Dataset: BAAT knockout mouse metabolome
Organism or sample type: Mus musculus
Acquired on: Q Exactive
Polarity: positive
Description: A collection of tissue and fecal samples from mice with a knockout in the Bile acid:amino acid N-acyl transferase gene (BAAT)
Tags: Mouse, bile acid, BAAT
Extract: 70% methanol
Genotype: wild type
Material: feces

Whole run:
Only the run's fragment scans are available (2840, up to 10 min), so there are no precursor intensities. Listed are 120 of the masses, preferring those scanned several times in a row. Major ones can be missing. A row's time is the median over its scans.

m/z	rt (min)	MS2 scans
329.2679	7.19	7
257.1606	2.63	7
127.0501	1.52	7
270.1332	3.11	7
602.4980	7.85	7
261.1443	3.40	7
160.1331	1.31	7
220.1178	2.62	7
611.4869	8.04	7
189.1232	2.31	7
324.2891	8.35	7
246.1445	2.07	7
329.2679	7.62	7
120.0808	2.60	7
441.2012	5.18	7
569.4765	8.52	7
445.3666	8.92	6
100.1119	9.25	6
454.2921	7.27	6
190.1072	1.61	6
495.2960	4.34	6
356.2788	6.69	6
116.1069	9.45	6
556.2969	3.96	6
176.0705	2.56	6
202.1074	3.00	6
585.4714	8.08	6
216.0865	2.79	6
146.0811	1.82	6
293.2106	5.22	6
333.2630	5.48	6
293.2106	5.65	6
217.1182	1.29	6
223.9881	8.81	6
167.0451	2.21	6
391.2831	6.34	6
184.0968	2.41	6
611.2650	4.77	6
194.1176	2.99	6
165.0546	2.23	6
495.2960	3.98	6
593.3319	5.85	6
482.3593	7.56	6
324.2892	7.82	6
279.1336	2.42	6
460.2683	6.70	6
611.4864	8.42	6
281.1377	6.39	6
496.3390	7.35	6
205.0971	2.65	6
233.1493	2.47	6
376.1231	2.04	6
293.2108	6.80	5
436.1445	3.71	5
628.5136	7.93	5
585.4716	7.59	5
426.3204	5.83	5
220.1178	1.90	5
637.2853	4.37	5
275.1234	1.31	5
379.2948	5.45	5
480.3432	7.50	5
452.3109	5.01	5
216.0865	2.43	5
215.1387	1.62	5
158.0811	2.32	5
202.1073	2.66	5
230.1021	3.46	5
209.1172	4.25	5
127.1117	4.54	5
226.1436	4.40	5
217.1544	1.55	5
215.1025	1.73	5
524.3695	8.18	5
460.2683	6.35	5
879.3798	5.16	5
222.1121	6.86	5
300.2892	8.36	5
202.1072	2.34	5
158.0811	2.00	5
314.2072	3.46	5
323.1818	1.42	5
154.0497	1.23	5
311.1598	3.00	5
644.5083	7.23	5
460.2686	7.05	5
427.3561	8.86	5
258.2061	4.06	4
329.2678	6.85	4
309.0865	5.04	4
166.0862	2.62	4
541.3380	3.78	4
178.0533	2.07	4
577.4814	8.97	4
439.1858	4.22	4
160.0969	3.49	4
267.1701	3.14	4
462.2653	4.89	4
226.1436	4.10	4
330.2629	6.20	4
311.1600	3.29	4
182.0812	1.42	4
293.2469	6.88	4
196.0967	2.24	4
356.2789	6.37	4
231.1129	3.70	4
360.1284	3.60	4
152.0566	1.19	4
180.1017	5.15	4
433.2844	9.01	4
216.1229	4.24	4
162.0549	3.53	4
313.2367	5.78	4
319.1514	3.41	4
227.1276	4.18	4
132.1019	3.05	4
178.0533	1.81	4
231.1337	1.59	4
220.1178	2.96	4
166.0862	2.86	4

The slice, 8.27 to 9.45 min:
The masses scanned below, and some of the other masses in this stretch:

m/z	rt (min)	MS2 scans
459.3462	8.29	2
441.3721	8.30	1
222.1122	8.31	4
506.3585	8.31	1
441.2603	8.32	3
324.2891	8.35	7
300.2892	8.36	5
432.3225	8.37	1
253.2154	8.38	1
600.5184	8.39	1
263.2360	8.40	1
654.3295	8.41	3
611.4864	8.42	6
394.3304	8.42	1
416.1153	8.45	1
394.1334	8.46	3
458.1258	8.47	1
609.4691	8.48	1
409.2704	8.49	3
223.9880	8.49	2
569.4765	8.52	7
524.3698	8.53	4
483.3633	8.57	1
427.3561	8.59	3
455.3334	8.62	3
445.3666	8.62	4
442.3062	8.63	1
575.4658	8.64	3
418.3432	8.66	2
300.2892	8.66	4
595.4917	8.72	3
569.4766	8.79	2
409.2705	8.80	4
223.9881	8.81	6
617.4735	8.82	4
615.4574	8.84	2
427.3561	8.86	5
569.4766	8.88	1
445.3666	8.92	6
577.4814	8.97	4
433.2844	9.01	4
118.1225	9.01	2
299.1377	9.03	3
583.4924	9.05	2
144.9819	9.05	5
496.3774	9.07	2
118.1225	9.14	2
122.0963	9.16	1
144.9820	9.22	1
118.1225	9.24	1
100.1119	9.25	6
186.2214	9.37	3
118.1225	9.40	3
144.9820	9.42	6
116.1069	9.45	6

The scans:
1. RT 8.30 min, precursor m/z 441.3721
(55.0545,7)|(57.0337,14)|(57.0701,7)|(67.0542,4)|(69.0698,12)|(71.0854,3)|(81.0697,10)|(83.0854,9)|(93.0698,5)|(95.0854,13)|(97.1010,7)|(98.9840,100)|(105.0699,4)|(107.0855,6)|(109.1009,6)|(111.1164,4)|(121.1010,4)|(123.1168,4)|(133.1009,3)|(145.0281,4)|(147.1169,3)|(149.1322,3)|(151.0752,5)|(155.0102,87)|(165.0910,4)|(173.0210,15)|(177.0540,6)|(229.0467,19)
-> Ion formula C30H49O2+; adduct and structure open. A better scan would help confirm this. Much of the strong signal is not assigned to this ion.

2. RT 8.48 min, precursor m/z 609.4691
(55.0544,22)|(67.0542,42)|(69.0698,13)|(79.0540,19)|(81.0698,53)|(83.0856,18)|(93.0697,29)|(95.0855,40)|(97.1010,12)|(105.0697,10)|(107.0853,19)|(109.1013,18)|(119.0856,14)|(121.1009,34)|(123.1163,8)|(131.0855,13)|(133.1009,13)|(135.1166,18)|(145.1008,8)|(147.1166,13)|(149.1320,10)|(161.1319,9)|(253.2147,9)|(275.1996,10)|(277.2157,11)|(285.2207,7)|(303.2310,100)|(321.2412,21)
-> Small ions: 161.1319 C12H17+, 149.1320 C11H17+, 147.1166 C11H15+, 145.1008 C11H13+, 135.1166 C10H15+, 133.1009 C10H13+, 131.0855 C10H11+, 123.1163 C9H15+, 121.1009 C9H13+, 119.0856 C9H11+, 109.1013 C8H13+, 107.0853 C8H11+, 105.0697 C8H9+, 97.1010 C7H13+, 95.0855 C7H11+, 93.0697 C7H9+, 83.0856 C6H11+, 81.0698 C6H9+, 79.0540 C6H7+, 69.0698 C5H9+, 67.0542 C5H7+, 55.0544 C4H7+. Candidate ion formulas, none certain: C36H65O7+ 0.29. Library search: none.

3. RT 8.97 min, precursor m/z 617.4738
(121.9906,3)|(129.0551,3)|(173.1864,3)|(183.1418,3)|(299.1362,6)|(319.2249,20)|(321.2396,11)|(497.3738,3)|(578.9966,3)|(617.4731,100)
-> Best ion formula, uncertain: C36H66NaO6+.
Assigned peaks: 129.0551 = C6H9O3+; 319.2249 = C18H32NaO3+; 321.2396 = C18H34NaO3+; 617.4731 = C36H66NaO6+ precursor

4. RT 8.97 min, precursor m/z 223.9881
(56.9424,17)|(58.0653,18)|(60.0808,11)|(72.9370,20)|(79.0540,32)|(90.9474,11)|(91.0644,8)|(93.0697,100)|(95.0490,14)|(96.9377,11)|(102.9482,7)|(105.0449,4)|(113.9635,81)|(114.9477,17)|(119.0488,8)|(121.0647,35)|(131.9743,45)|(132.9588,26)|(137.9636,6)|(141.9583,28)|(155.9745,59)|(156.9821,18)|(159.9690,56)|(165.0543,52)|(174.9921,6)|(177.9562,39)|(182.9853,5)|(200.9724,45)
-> Reads as inorganic or metal-containing ion.

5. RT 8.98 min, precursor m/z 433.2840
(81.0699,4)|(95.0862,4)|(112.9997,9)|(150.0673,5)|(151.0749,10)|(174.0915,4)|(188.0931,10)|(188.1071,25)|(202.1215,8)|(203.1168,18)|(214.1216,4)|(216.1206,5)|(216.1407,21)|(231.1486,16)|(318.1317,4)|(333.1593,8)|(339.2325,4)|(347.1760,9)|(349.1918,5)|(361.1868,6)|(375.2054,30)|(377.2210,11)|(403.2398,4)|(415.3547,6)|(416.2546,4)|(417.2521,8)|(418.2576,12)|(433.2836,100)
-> [M+H]+ of C28H36N2O2, probably CCOc1ccc2c(c1)C(C)=CC(C)(C)N2c1cc(OCC)cc2c1NC(C)(C)C=C2C. Class: Quinolines and derivatives.
Assigned peaks: 81.0699 = C6H9+; 95.0862 = C7H11+; 150.0673 = C9H10O2+•; 151.0749 = C9H11O2+; 174.0915 = C11H12NO+; 188.1071 = C12H14NO+; 202.1215 = C13H16NO+; 203.1168 = C12H15N2O+; 214.1216 = C14H16NO+; 231.1486 = C14H19N2O+; 333.1593 = C21H21N2O2+; 339.2325 = C23H31O2+ (loss of C5H6N2); 347.1760 = C22H23N2O2+ (loss of C6H14); 349.1918 = C22H25N2O2+ (loss of C6H12); 375.2054 = C24H27N2O2+ (loss of C4H10); 377.2210 = C24H29N2O2+ (loss of C4H8); 417.2521 = C27H33N2O2+ (loss of CH4); 433.2836 = C28H37N2O2+ precursor
Chance of each structure for C28H36N2O2 [M+H]+: CCOc1ccc2c(c1)C(C)=CC(C)(C)N2c1cc(OCC)cc2c1NC(C)(C)C=C2C 78%; something else 22%

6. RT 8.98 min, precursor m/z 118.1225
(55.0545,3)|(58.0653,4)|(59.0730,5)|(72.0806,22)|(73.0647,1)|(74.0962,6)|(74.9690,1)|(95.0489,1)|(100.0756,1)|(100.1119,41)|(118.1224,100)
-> [M+H]+ of C6H15NO, probably N,N-Diethylethanolamine, CCN(CC)CCO. Class: Organonitrogen compounds.
Assigned peaks: 55.0545 = C4H7+; 58.0653 = C3H8N+ (loss of C3H8O); 72.0806 = C4H10N+ (loss of C2H6O); 74.0962 = C4H12N+ (loss of C2H4O); 100.1119 = C6H14N+ (loss of H2O); 118.1224 = C6H16NO+ precursor
Chance of each structure for C6H15NO [M+H]+: N,N-Diethylethanolamine, CCN(CC)CCO 89%; something else 11%

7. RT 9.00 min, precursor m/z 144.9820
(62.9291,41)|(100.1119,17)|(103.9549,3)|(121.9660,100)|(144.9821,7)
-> Reads as inorganic or metal-containing ion.

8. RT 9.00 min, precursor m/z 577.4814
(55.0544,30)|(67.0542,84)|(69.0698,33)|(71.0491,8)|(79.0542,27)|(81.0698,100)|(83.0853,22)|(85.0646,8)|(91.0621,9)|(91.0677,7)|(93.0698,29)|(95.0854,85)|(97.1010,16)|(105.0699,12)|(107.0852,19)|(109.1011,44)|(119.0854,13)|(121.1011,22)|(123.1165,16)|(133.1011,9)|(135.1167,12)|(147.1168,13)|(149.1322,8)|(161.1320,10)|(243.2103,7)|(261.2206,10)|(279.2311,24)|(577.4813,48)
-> Ion formula C36H65O5+; adduct and structure open. A better scan would help confirm this.
Assigned peaks: 55.0544 = C4H7+; 67.0542 = C5H7+; 69.0698 = C5H9+; 71.0491 = C4H7O+; 79.0542 = C6H7+; 81.0698 = C6H9+; 83.0853 = C6H11+; 85.0646 = C5H9O+; 93.0698 = C7H9+; 95.0854 = C7H11+; 97.1010 = C7H13+; 105.0699 = C8H9+; 107.0852 = C8H11+; 109.1011 = C8H13+; 119.0854 = C9H11+; 121.1011 = C9H13+; 123.1165 = C9H15+; 133.1011 = C10H13+; 135.1167 = C10H15+; 147.1168 = C11H15+; 149.1322 = C11H17+; 161.1320 = C12H17+; 243.2103 = C18H27+; 261.2206 = C18H29O+; 279.2311 = C18H31O2+; 577.4813 = C36H65O5+ precursor

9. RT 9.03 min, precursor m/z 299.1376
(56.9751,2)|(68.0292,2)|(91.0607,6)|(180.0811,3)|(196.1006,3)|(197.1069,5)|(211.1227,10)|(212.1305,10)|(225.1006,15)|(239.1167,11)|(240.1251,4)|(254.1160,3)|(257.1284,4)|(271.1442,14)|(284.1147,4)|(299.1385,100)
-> Likely formula C17H18N2O3 ([M+H]+, ion C17H19N2O3+).
Assigned peaks: 180.0811 = C13H10N+; 197.1069 = C13H13N2+; 211.1227 = C14H15N2+ (loss of C3H4O3); 212.1305 = C14H16N2+•; 239.1167 = C15H15N2O+ (loss of C2H4O2); 240.1251 = C15H16N2O+•; 257.1284 = C15H17N2O2+ (loss of C2H2O); 271.1442 = C16H19N2O2+ (loss of CO); 284.1147 = C16H16N2O3+•; 299.1385 = C17H19N2O3+ precursor

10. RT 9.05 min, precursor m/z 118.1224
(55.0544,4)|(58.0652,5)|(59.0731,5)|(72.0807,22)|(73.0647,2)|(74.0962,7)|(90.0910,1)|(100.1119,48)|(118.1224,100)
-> [M+H]+ of C6H15NO, probably N,N-Diethylethanolamine, CCN(CC)CCO. Class: Organonitrogen compounds.
Assigned peaks: 55.0544 = C4H7+; 58.0652 = C3H8N+ (loss of C3H8O); 72.0807 = C4H10N+ (loss of C2H6O); 74.0962 = C4H12N+ (loss of C2H4O); 100.1119 = C6H14N+ (loss of H2O); 118.1224 = C6H16NO+ precursor
Chance of each structure for C6H15NO [M+H]+: N,N-Diethylethanolamine, CCN(CC)CCO 89%; something else 11%

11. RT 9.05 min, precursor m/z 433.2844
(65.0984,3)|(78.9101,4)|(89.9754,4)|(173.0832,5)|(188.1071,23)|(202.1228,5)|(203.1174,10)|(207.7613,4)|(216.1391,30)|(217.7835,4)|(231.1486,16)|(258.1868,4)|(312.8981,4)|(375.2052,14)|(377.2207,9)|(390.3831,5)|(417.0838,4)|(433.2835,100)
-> Ion formula C28H37N2O2+; adduct and structure open. Class: Quinolines and derivatives. A better scan would help confirm this.
Assigned peaks: 173.0832 = C11H11NO+•; 188.1071 = C12H14NO+; 202.1228 = C13H16NO+; 203.1174 = C12H15N2O+; 231.1486 = C14H19N2O+; 375.2052 = C24H27N2O2+ (loss of C4H10); 377.2207 = C24H29N2O2+ (loss of C4H8); 433.2835 = C28H37N2O2+ precursor

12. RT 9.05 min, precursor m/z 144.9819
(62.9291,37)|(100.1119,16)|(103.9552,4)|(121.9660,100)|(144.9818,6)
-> Reads as inorganic or metal-containing ion.

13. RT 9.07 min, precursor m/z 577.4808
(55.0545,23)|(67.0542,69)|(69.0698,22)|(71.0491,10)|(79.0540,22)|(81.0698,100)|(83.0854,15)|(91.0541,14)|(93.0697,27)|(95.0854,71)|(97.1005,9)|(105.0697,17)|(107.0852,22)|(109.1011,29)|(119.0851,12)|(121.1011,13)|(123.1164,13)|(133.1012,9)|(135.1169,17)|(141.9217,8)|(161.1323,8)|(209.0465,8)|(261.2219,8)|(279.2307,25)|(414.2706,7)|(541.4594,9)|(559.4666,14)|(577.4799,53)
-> Best ion formula, uncertain: C36H65O5+. A better scan would help confirm this.
Assigned peaks: 55.0545 = C4H7+; 67.0542 = C5H7+; 69.0698 = C5H9+; 71.0491 = C4H7O+; 79.0540 = C6H7+; 81.0698 = C6H9+; 83.0854 = C6H11+; 91.0541 = C7H7+; 93.0697 = C7H9+; 95.0854 = C7H11+; 97.1005 = C7H13+; 105.0697 = C8H9+; 107.0852 = C8H11+; 109.1011 = C8H13+; 119.0851 = C9H11+; 121.1011 = C9H13+; 123.1164 = C9H15+; 133.1012 = C10H13+; 135.1169 = C10H15+; 161.1323 = C12H17+; 261.2219 = C18H29O+; 279.2307 = C18H31O2+; 541.4594 = C36H61O3+ (loss of 2 H2O); 577.4799 = C36H65O5+ precursor

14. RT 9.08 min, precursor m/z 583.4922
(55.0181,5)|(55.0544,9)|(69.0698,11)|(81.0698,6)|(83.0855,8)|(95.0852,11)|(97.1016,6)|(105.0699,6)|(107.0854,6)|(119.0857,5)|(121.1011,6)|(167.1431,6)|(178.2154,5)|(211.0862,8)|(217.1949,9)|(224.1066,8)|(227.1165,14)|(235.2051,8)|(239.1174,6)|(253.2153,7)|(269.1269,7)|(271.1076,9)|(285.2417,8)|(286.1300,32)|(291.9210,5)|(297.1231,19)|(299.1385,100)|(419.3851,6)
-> Small ions: 167.1431 C11H19O+, 121.1011 C9H13+, 119.0857 C9H11+, 107.0854 C8H11+, 105.0699 C8H9+, 97.1016 C7H13+, 95.0852 C7H11+, 83.0855 C6H11+, 81.0698 C6H9+, 69.0698 C5H9+, 55.0544 C4H7+. No confident formula. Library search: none.

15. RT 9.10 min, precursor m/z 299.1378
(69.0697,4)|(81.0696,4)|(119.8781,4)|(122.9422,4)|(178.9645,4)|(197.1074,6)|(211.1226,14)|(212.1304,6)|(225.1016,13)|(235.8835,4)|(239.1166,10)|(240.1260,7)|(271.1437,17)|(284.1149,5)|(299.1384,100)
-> Likely formula C17H18N2O3 ([M+H]+, ion C17H19N2O3+).
Assigned peaks: 69.0697 = C5H9+; 81.0696 = C6H9+; 197.1074 = C13H13N2+; 211.1226 = C14H15N2+ (loss of C3H4O3); 212.1304 = C14H16N2+•; 225.1016 = C14H13N2O+ (loss of C3H6O2); 239.1166 = C15H15N2O+ (loss of C2H4O2); 240.1260 = C15H16N2O+•; 271.1437 = C16H19N2O2+ (loss of CO); 284.1149 = C16H16N2O3+•; 299.1384 = C17H19N2O3+ precursor

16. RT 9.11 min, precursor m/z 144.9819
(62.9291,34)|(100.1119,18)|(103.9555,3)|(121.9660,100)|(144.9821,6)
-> Reads as inorganic or metal-containing ion.

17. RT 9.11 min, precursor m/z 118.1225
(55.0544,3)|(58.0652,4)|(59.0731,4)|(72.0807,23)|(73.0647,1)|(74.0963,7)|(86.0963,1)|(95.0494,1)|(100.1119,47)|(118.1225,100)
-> [M+H]+ of C6H15NO, probably N,N-Diethylethanolamine, CCN(CC)CCO. Class: Organonitrogen compounds.
Assigned peaks: 55.0544 = C4H7+; 58.0652 = C3H8N+ (loss of C3H8O); 72.0807 = C4H10N+ (loss of C2H6O); 74.0963 = C4H12N+ (loss of C2H4O); 100.1119 = C6H14N+ (loss of H2O); 118.1225 = C6H16NO+ precursor
Chance of each structure for C6H15NO [M+H]+: N,N-Diethylethanolamine, CCN(CC)CCO 89%; something else 11%

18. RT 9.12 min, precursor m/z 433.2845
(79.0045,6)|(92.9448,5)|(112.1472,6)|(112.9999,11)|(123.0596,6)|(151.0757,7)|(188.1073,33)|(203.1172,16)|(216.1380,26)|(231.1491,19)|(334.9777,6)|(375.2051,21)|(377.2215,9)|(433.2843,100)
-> [M+H]+ of C28H36N2O2, probably CCOc1ccc2c(c1)C(C)=CC(C)(C)N2c1cc(OCC)cc2c1NC(C)(C)C=C2C. Class: Quinolines and derivatives.
Assigned peaks: 79.0045 = C4HNO+•; 151.0757 = C9H11O2+; 188.1073 = C12H14NO+; 203.1172 = C12H15N2O+; 216.1380 = C14H18NO+; 231.1491 = C14H19N2O+; 375.2051 = C24H27N2O2+ (loss of C4H10); 377.2215 = C24H29N2O2+ (loss of C4H8); 433.2843 = C28H37N2O2+ precursor
Chance of each structure for C28H36N2O2 [M+H]+: CCOc1ccc2c(c1)C(C)=CC(C)(C)N2c1cc(OCC)cc2c1NC(C)(C)C=C2C 75%; something else 25%

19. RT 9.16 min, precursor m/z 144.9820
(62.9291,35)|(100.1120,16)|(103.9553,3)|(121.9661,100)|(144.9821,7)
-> Reads as inorganic or metal-containing ion.

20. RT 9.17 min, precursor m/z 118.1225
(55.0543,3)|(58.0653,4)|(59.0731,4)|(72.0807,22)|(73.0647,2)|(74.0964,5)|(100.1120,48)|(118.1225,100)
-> [M+H]+ of C6H15NO, probably N,N-Diethylethanolamine, CCN(CC)CCO. Class: Organonitrogen compounds.
Assigned peaks: 55.0543 = C4H7+; 58.0653 = C3H8N+ (loss of C3H8O); 72.0807 = C4H10N+ (loss of C2H6O); 74.0964 = C4H12N+ (loss of C2H4O); 100.1120 = C6H14N+ (loss of H2O); 118.1225 = C6H16NO+ precursor
Chance of each structure for C6H15NO [M+H]+: N,N-Diethylethanolamine, CCN(CC)CCO 89%; something else 11%

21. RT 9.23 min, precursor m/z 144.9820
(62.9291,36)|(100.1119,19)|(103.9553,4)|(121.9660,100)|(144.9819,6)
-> Reads as inorganic or metal-containing ion.

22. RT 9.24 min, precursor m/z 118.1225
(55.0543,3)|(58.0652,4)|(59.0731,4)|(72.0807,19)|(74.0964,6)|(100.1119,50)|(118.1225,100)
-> [M+H]+ of C6H15NO, probably N,N-Diethylethanolamine, CCN(CC)CCO. Class: Organonitrogen compounds.
Assigned peaks: 55.0543 = C4H7+; 58.0652 = C3H8N+ (loss of C3H8O); 72.0807 = C4H10N+ (loss of C2H6O); 74.0964 = C4H12N+ (loss of C2H4O); 100.1119 = C6H14N+ (loss of H2O); 118.1225 = C6H16NO+ precursor
Chance of each structure for C6H15NO [M+H]+: N,N-Diethylethanolamine, CCN(CC)CCO 89%; something else 11%

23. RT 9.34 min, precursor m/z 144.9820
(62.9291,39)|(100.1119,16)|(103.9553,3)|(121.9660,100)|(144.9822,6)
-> Reads as inorganic or metal-containing ion.

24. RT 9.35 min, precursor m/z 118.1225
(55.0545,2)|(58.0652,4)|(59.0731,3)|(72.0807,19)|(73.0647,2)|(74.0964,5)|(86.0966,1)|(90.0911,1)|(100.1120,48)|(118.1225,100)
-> [M+H]+ of C6H15NO, probably N,N-Diethylethanolamine, CCN(CC)CCO. Class: Organonitrogen compounds.
Assigned peaks: 55.0545 = C4H7+; 58.0652 = C3H8N+ (loss of C3H8O); 72.0807 = C4H10N+ (loss of C2H6O); 74.0964 = C4H12N+ (loss of C2H4O); 100.1120 = C6H14N+ (loss of H2O); 118.1225 = C6H16NO+ precursor
Chance of each structure for C6H15NO [M+H]+: N,N-Diethylethanolamine, CCN(CC)CCO 89%; something else 11%

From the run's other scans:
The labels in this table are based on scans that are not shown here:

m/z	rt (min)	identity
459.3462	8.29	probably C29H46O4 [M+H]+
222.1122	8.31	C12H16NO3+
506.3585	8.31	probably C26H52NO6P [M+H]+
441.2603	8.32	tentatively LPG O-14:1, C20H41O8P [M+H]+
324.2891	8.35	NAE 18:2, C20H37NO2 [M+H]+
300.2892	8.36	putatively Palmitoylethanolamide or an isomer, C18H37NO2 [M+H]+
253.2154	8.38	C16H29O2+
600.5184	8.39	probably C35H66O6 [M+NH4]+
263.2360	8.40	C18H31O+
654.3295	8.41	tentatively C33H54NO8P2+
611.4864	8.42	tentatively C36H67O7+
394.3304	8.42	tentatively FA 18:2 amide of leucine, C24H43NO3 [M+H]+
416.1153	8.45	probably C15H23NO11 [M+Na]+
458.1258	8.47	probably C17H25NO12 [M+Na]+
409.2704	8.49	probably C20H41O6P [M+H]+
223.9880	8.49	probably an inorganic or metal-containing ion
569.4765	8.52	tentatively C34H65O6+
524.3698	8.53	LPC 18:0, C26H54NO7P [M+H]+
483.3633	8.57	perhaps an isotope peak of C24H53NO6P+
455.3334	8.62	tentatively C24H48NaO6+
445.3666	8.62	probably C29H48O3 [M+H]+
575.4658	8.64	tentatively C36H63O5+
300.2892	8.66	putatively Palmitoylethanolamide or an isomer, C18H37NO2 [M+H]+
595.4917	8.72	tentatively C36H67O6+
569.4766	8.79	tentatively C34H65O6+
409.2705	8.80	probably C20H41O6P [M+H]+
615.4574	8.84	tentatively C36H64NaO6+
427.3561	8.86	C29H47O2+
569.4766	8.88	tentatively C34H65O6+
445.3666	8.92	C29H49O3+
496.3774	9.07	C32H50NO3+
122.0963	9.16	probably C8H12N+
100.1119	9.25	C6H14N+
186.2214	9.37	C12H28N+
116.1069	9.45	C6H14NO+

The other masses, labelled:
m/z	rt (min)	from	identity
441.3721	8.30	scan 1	probably C30H49O2+ (the spectrum may be mixed)
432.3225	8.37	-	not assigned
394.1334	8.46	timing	probably [M+H]+ of the molecule that gives 416.1153 (C15H23NO11)
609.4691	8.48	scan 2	not assigned
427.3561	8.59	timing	probably [M+H-H2O]+ of the molecule that gives 445.3666 (C29H48O3)
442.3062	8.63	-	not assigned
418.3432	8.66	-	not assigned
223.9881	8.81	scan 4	probably an inorganic or metal-containing ion
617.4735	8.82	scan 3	tentatively C36H66NaO6+
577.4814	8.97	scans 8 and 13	probably C36H65O5+
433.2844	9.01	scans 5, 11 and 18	likely CCOc1ccc2c(c1)C(C)=CC(C)(C)N2c1cc(OCC)cc2c1NC(C)(C)C=C2C, C28H36N2O2 [M+H]+, usually a lab contaminant
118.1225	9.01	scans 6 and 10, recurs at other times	likely N,N-Diethylethanolamine, C6H15NO [M+H]+, usually a lab contaminant (perhaps background, or a peak's tail)
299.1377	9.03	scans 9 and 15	probably C17H18N2O3 [M+H]+
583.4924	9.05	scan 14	not assigned
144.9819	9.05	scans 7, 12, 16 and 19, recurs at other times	probably an inorganic or metal-containing ion (perhaps background, or a peak's tail)
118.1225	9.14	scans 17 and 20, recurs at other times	likely N,N-Diethylethanolamine, C6H15NO [M+H]+, usually a lab contaminant (perhaps background, or a peak's tail)
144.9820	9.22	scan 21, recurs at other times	probably an inorganic or metal-containing ion (perhaps background, or a peak's tail)
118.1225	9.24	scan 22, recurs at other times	likely N,N-Diethylethanolamine, C6H15NO [M+H]+, usually a lab contaminant (perhaps background, or a peak's tail)
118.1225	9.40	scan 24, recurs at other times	likely N,N-Diethylethanolamine, C6H15NO [M+H]+, usually a lab contaminant (perhaps background, or a peak's tail)
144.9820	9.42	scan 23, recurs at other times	probably an inorganic or metal-containing ion (perhaps background, or a peak's tail)

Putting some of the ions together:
- At 8.45 min, 2 masses probably come from one molecule, C15H23NO11: 416.1153 [M+Na]+ and 394.1334 [M+H]+.
- At 8.62 min, 2 masses probably come from one molecule, C29H48O3: 445.3666 [M+H]+ and 427.3561 [M+H-H2O]+.